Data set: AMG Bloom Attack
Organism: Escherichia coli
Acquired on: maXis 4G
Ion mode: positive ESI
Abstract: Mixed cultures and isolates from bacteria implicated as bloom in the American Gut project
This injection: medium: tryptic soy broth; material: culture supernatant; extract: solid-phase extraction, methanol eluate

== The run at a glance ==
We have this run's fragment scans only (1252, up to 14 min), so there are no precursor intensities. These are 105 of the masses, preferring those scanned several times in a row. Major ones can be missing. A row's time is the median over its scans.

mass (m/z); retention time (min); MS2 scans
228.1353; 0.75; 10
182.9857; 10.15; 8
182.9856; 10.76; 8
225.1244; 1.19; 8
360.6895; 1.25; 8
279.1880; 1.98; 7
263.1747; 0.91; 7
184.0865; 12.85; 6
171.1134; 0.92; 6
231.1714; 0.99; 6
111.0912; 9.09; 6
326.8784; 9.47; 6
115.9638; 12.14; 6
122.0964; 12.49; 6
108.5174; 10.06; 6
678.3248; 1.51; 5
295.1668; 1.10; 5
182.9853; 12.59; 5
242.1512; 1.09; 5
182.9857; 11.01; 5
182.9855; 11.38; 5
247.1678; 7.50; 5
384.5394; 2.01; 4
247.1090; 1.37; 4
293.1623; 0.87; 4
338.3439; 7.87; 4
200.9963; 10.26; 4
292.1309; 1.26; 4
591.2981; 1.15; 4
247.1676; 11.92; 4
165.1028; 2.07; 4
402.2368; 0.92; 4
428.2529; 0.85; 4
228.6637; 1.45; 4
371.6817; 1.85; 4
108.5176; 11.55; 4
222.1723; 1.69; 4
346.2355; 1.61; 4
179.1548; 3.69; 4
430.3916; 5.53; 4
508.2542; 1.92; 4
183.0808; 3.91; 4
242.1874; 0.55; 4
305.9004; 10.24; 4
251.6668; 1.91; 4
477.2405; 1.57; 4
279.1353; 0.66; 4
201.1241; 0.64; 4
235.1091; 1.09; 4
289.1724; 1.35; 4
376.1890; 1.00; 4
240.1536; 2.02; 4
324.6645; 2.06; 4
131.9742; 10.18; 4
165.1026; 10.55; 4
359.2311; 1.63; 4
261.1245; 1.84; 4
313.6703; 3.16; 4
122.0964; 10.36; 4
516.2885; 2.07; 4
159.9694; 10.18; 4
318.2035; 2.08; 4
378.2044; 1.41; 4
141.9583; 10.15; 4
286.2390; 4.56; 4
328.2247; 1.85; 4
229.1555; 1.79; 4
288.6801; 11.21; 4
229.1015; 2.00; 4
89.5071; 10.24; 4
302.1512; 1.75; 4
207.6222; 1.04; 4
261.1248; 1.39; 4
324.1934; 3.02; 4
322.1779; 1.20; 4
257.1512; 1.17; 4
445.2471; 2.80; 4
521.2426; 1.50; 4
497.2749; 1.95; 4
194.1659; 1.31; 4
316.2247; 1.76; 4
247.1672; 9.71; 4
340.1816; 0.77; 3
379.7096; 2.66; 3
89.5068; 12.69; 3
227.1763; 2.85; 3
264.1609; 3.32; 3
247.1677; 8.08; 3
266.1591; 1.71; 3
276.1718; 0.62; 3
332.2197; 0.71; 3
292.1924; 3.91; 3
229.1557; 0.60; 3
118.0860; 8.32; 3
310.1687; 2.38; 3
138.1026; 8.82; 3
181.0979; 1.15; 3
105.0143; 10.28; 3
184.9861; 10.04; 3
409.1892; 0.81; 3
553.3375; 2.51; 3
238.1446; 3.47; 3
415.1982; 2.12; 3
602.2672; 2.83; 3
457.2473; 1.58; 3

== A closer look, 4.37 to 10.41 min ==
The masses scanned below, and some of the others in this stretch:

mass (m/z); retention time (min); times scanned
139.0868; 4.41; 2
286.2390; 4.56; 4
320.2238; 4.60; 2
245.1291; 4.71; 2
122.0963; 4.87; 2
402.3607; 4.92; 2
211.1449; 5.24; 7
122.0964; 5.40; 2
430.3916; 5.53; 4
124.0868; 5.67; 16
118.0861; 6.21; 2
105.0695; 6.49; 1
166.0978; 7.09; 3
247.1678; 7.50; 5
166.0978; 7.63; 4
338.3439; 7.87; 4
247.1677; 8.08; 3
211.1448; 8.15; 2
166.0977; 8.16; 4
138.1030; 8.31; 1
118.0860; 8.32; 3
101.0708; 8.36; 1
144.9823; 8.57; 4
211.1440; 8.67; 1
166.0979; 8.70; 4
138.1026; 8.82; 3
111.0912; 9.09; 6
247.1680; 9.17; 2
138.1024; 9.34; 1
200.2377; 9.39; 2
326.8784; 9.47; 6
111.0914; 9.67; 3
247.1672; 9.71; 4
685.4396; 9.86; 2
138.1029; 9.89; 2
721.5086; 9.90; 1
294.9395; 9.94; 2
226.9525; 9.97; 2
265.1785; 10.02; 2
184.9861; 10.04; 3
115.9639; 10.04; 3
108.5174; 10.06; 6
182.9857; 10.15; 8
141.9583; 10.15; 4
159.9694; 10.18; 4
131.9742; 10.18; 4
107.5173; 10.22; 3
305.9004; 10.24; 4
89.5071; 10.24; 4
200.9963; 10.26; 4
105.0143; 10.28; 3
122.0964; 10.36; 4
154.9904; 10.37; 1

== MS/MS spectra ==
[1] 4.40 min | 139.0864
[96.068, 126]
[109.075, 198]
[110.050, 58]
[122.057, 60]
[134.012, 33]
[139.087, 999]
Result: Likely formula C7H10N2O ([M+H]+, ion C7H11N2O+). (p = 0.92).
Chance of each structure for C7H10N2O [M+H]+:
  0.10 5-methoxybenzene-1,3-diamine, COc1cc(N)cc(N)c1
  0.03 2-[methyl(1H-pyrrol-2-yl)amino]acetaldehyde, CN(CC=O)c1ccc[nH]1
  0.87 other
Annotated peaks:
  139.087 precursor
  109.075 C6H9N2+ loss of CH2O

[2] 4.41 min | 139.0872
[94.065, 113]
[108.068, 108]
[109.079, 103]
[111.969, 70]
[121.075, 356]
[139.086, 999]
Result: Likely formula C7H10N2O ([M+H]+, ion C7H11N2O+). (p = 0.96).
Chance of each structure for C7H10N2O [M+H]+:
  0.28 2-(2-amino-4-pyridinyl)ethanol, Nc1cc(CCO)ccn1
  0.12 2-(2-methylidene-1H-pyrazin-3-yl)ethanol, C=C1NC=CN=C1CCO
  0.07 2-(6-methylpyrazin-2-yl)ethanol, Cc1cncc(CCO)n1
  0.53 other
Annotated peaks:
  139.086 precursor
  121.075 C7H9N2+ loss of H2O
  94.065 C6H8N+ loss of CH3NO

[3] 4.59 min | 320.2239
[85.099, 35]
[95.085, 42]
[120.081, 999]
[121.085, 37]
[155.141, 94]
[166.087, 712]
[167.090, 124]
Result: [M+H]+, C19H29NO3, CCCCCCCCCC(=O)NC(Cc1ccccc1)C(=O)O, Phe-C10:0 [level 2].
Annotated peaks:
  166.087 C9H12NO2+ (*NC(Cc1ccccc1)C(=O)O)
  155.141 C10H19O+ (*C(=O)CCCCCCCCC)
  120.081 C8H10N+ phenylalanine immonium
  95.085 C7H11+

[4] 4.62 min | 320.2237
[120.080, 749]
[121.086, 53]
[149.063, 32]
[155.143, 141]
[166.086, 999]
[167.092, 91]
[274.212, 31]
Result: Level 3: C19H29NO3 | [M+H]+ | Phe-C10:0 or isomer | CCCCCCCCCC(=O)NC(Cc1ccccc1)C(=O)O.
Annotated peaks:
  166.086 C9H12NO2+
  155.143 C10H19O+
  120.080 C8H10N+

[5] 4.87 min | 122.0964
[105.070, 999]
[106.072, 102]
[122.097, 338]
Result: The ion is C8H12N+. (p = 1.00). Likely class: Benzene and substituted derivatives.
Annotated peaks:
  122.097 precursor
  105.070 C8H9+ loss of NH3

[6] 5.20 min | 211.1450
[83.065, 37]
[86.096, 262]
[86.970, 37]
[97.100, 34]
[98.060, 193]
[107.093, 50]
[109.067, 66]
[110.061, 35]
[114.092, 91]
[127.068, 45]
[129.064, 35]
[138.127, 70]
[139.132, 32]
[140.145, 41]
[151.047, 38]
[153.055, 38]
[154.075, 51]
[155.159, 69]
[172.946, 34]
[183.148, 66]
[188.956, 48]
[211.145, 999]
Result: The ion is C11H19N2O2+. (p = 0.92). Likely class: Carboxylic acids and derivatives.
Chance of each structure for C11H18N2O2 [M+H]+:
  0.34 Cyclo(proline-leucine), CC(C)CC1NC(=O)C2CCCN2C1=O
  0.66 other
Annotated peaks:
  211.145 precursor
  183.148 C10H19N2O+ loss of CO
  140.145 C9H18N+ loss of C2HNO2
  138.127 C9H16N+ loss of C2H3NO2
  114.092 C6H12NO+ loss of C5H7NO
  110.061 C6H8NO+
  98.060 C5H8NO+
  97.100 C7H13+
  86.096 C5H12N+

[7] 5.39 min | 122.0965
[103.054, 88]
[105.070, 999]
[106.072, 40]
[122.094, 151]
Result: The ion is C8H12N+. (p = 1.00). Likely class: Benzene and substituted derivatives.
Annotated peaks:
  105.070 C8H9+ loss of NH3

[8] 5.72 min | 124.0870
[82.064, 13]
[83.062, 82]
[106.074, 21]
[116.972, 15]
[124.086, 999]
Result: The ion is C6H10N3+. (p = 0.97).
Annotated peaks:
  124.086 precursor
  83.062 C4H7N2+ loss of C2H3N
  82.064 C5H8N+ loss of CH2N2

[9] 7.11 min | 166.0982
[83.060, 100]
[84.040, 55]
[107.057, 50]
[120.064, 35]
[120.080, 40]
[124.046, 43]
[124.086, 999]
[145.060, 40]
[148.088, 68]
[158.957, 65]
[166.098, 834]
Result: Likely formula C8H11N3O ([M+H]+, ion C8H12N3O+). (p = 0.94). Likely class: Organonitrogen compounds.
Chance of each structure for C8H11N3O [M+H]+:
  0.05 N-(4,6-dimethylpyrimidin-2-yl)acetamide, CC(=O)Nc1nc(C)cc(C)n1
  0.05 N-(2,5-dimethylpyrimidin-4-yl)acetamide, CC(=O)Nc1nc(C)ncc1C (in silico)
  0.90 other
Annotated peaks:
  166.098 precursor
  148.088 C8H10N3+ loss of H2O
  124.086 C6H10N3+ loss of C2H2O
  83.060 C4H7N2+ loss of C4H5NO

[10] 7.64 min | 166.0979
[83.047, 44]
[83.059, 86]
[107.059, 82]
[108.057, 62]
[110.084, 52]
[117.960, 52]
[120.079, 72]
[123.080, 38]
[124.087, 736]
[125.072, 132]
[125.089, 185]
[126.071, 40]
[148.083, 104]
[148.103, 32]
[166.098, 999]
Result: Likely formula C8H11N3O ([M+H]+, ion C8H12N3O+). (p = 0.95). Likely class: Organonitrogen compounds.
Chance of each structure for C8H11N3O [M+H]+:
  0.05 N-(4,6-dimethylpyrimidin-2-yl)acetamide, CC(=O)Nc1nc(C)cc(C)n1
  0.05 N-(2,5-dimethylpyrimidin-4-yl)acetamide, CC(=O)Nc1nc(C)ncc1C (in silico)
  0.90 other
Annotated peaks:
  166.098 precursor
  125.072 C6H9N2O+ loss of C2H3N
  124.087 C6H10N3+ loss of C2H2O
  107.059 C6H7N2+ loss of C2H5NO
  83.059 C4H7N2+ loss of C4H5NO

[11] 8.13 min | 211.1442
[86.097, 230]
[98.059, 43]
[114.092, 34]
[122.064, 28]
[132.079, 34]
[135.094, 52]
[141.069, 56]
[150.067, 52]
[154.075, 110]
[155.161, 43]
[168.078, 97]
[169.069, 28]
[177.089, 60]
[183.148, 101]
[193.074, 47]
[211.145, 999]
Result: Likely formula C11H18N2O2 ([M+H]+, ion C11H19N2O2+). (p = 0.87). Likely class: Carboxylic acids and derivatives.
Chance of each structure for C11H18N2O2 [M+H]+:
  0.21 Cyclo(proline-leucine), CC(C)CC1NC(=O)C2CCCN2C1=O
  0.04 CCCCC1NC(=O)C2CCCN2C1=O
  0.75 other
Annotated peaks:
  211.145 precursor
  183.148 C10H19N2O+ loss of CO
  132.079 C9H10N+
  114.092 C6H12NO+ loss of C5H7NO
  98.059 C5H8NO+
  86.097 C5H12N+

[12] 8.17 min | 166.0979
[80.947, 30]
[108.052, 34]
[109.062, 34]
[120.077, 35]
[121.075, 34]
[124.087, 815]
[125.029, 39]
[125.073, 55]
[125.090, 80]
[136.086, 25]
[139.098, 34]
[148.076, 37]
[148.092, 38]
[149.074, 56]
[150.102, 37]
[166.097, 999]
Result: Likely formula C8H11N3O ([M+H]+, ion C8H12N3O+). (p = 0.92). Likely class: Organonitrogen compounds. This scan alone may not settle the call.
Chance of each structure for C8H11N3O [M+H]+:
  0.07 N-(2,5-dimethylpyrimidin-4-yl)acetamide, CC(=O)Nc1nc(C)ncc1C (in silico)
  0.06 N-(2,6-dimethylpyrimidin-4-yl)acetamide, CC(=O)Nc1cc(C)nc(C)n1 (in silico)
  0.05 N-(4,6-dimethylpyrimidin-2-yl)acetamide, CC(=O)Nc1nc(C)cc(C)n1
  0.82 other
Annotated peaks:
  166.097 precursor
  124.087 C6H10N3+ loss of C2H2O
  121.075 C7H9N2+ loss of CH3NO

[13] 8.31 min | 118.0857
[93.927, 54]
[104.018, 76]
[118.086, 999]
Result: Best ion formula, uncertain: C5H12NO2+. This scan alone may not settle the call.

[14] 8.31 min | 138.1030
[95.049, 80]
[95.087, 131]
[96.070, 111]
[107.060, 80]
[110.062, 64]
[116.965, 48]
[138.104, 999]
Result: Likely formula C7H11N3 ([M+H]+, ion C7H12N3+). (p = 0.73).
Chance of each structure for C7H11N3 [M+H]+:
  0.13 N-methyl-2-(4-methylidenepyrazolidin-3-ylidene)ethanimine, C=C1CNNC1=CC=NC
  0.87 other
Annotated peaks:
  138.104 precursor
  107.060 C6H7N2+ loss of CH5N

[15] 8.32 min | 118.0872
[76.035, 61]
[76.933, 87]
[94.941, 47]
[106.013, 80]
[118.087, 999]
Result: Best ion formula, uncertain: C5H12NO2+. This scan alone may not settle the call.

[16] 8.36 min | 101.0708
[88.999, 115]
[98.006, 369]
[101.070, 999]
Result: Best ion formula, uncertain: C4H9N2O+. This scan alone may not settle the call.

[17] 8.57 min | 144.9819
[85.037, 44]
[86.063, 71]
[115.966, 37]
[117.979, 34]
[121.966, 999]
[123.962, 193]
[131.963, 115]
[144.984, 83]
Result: Likely inorganic or metal-containing ion. (p = 0.80)

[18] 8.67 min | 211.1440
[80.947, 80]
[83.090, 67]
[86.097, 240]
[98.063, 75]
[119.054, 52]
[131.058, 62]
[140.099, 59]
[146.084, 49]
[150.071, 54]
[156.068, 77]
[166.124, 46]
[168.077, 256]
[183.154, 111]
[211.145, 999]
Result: The ion is C11H19N2O2+. This scan alone may not settle the call.

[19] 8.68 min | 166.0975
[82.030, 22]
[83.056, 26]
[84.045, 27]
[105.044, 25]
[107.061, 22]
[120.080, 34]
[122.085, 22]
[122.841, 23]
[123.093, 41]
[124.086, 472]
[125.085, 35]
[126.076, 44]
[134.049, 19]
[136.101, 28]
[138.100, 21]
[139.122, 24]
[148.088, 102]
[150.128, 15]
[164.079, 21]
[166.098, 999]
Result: Likely formula C8H11N3O ([M+H]+, ion C8H12N3O+). (p = 0.80).
Chance of each structure for C8H11N3O [M+H]+:
  0.06 N-(2,4-diaminophenyl)acetamide, CC(=O)Nc1ccc(N)cc1N
  0.05 CC(=O)Nc1ccc(C)c(N)n1 (in silico)
  0.04 CC(=O)Nc1nc(N)ccc1C (in silico)
  0.04 CC(=O)Nc1cc(C)cc(N)n1 (in silico)
  0.81 other
Annotated peaks:
  166.098 precursor
  148.088 C8H10N3+ loss of H2O
  124.086 C6H10N3+ loss of C2H2O
  123.093 C7H11N2+ loss of HNCO
  107.061 C6H7N2+ loss of C2H5NO
  105.044 C6H5N2+ loss of C2H7NO
  84.045 C4H6NO+ loss of C4H6N2
  82.030 C4H4NO+ loss of C4H8N2

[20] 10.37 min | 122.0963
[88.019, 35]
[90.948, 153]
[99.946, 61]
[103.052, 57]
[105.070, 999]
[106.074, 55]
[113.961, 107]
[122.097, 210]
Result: The ion is C8H12N+. (p = 0.98). Likely class: Benzene and substituted derivatives.
Annotated peaks:
  122.097 precursor
  105.070 C8H9+ loss of NH3

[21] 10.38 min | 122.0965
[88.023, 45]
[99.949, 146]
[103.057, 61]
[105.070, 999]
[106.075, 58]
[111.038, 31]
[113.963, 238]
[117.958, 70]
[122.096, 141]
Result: The ion is C8H12N+. (p = 0.98). Likely class: Benzene and substituted derivatives.
Annotated peaks:
  122.096 precursor
  105.070 C8H9+ loss of NH3

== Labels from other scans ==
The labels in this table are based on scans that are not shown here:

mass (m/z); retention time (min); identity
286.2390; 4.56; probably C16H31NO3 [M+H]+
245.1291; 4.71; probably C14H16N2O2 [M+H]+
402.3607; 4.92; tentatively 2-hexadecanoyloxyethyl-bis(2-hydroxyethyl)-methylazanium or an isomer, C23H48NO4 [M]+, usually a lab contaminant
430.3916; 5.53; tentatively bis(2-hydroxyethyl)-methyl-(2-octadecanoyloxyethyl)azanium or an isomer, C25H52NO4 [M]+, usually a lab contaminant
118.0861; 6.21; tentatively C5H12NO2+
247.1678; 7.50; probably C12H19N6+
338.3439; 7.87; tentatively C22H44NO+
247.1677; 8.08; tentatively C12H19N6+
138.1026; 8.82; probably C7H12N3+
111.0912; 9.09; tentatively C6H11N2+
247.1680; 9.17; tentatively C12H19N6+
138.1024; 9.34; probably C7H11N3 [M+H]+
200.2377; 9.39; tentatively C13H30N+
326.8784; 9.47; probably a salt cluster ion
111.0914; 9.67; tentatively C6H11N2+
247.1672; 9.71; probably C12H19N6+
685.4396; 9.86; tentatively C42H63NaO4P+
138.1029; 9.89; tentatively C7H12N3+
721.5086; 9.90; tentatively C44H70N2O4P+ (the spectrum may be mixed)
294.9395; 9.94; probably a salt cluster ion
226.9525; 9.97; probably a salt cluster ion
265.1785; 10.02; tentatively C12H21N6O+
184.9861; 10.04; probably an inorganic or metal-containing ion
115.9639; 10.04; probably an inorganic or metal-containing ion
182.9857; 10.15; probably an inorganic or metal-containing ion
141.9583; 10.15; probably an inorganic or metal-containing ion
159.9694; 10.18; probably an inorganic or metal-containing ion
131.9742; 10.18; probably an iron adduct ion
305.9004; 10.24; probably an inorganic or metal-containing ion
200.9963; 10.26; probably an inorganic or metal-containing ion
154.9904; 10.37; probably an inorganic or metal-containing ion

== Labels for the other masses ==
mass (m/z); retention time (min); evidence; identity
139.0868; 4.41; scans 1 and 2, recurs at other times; probably C7H10N2O [M+H]+ (perhaps background, or a peak's tail)
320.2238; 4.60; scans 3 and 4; putatively Phe-C10:0, C19H29NO3 [M+H]+
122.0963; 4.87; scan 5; C8H12N+
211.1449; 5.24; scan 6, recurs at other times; C11H19N2O2+ (perhaps background, or a peak's tail)
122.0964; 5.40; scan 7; C8H12N+
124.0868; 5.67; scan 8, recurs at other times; C6H10N3+ (perhaps background, or a peak's tail)
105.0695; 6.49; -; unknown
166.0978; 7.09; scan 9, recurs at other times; probably C8H11N3O [M+H]+ (perhaps background, or a peak's tail)
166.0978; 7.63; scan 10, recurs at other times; probably C8H11N3O [M+H]+ (perhaps background, or a peak's tail)
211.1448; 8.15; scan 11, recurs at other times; probably C11H18N2O2 [M+H]+ (perhaps background, or a peak's tail)
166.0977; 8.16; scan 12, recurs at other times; probably C8H11N3O [M+H]+ (perhaps background, or a peak's tail)
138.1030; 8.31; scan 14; probably C7H11N3 [M+H]+
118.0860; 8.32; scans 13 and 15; tentatively C5H12NO2+
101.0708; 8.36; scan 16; tentatively C4H9N2O+
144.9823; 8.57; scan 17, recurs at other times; probably an inorganic or metal-containing ion (perhaps background, or a peak's tail)
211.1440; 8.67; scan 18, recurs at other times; probably C11H19N2O2+ (perhaps background, or a peak's tail)
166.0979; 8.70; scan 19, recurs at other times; probably C8H11N3O [M+H]+ (perhaps background, or a peak's tail)
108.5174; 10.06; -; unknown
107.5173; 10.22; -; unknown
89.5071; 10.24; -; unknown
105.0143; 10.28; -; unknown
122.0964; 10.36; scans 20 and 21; C8H12N+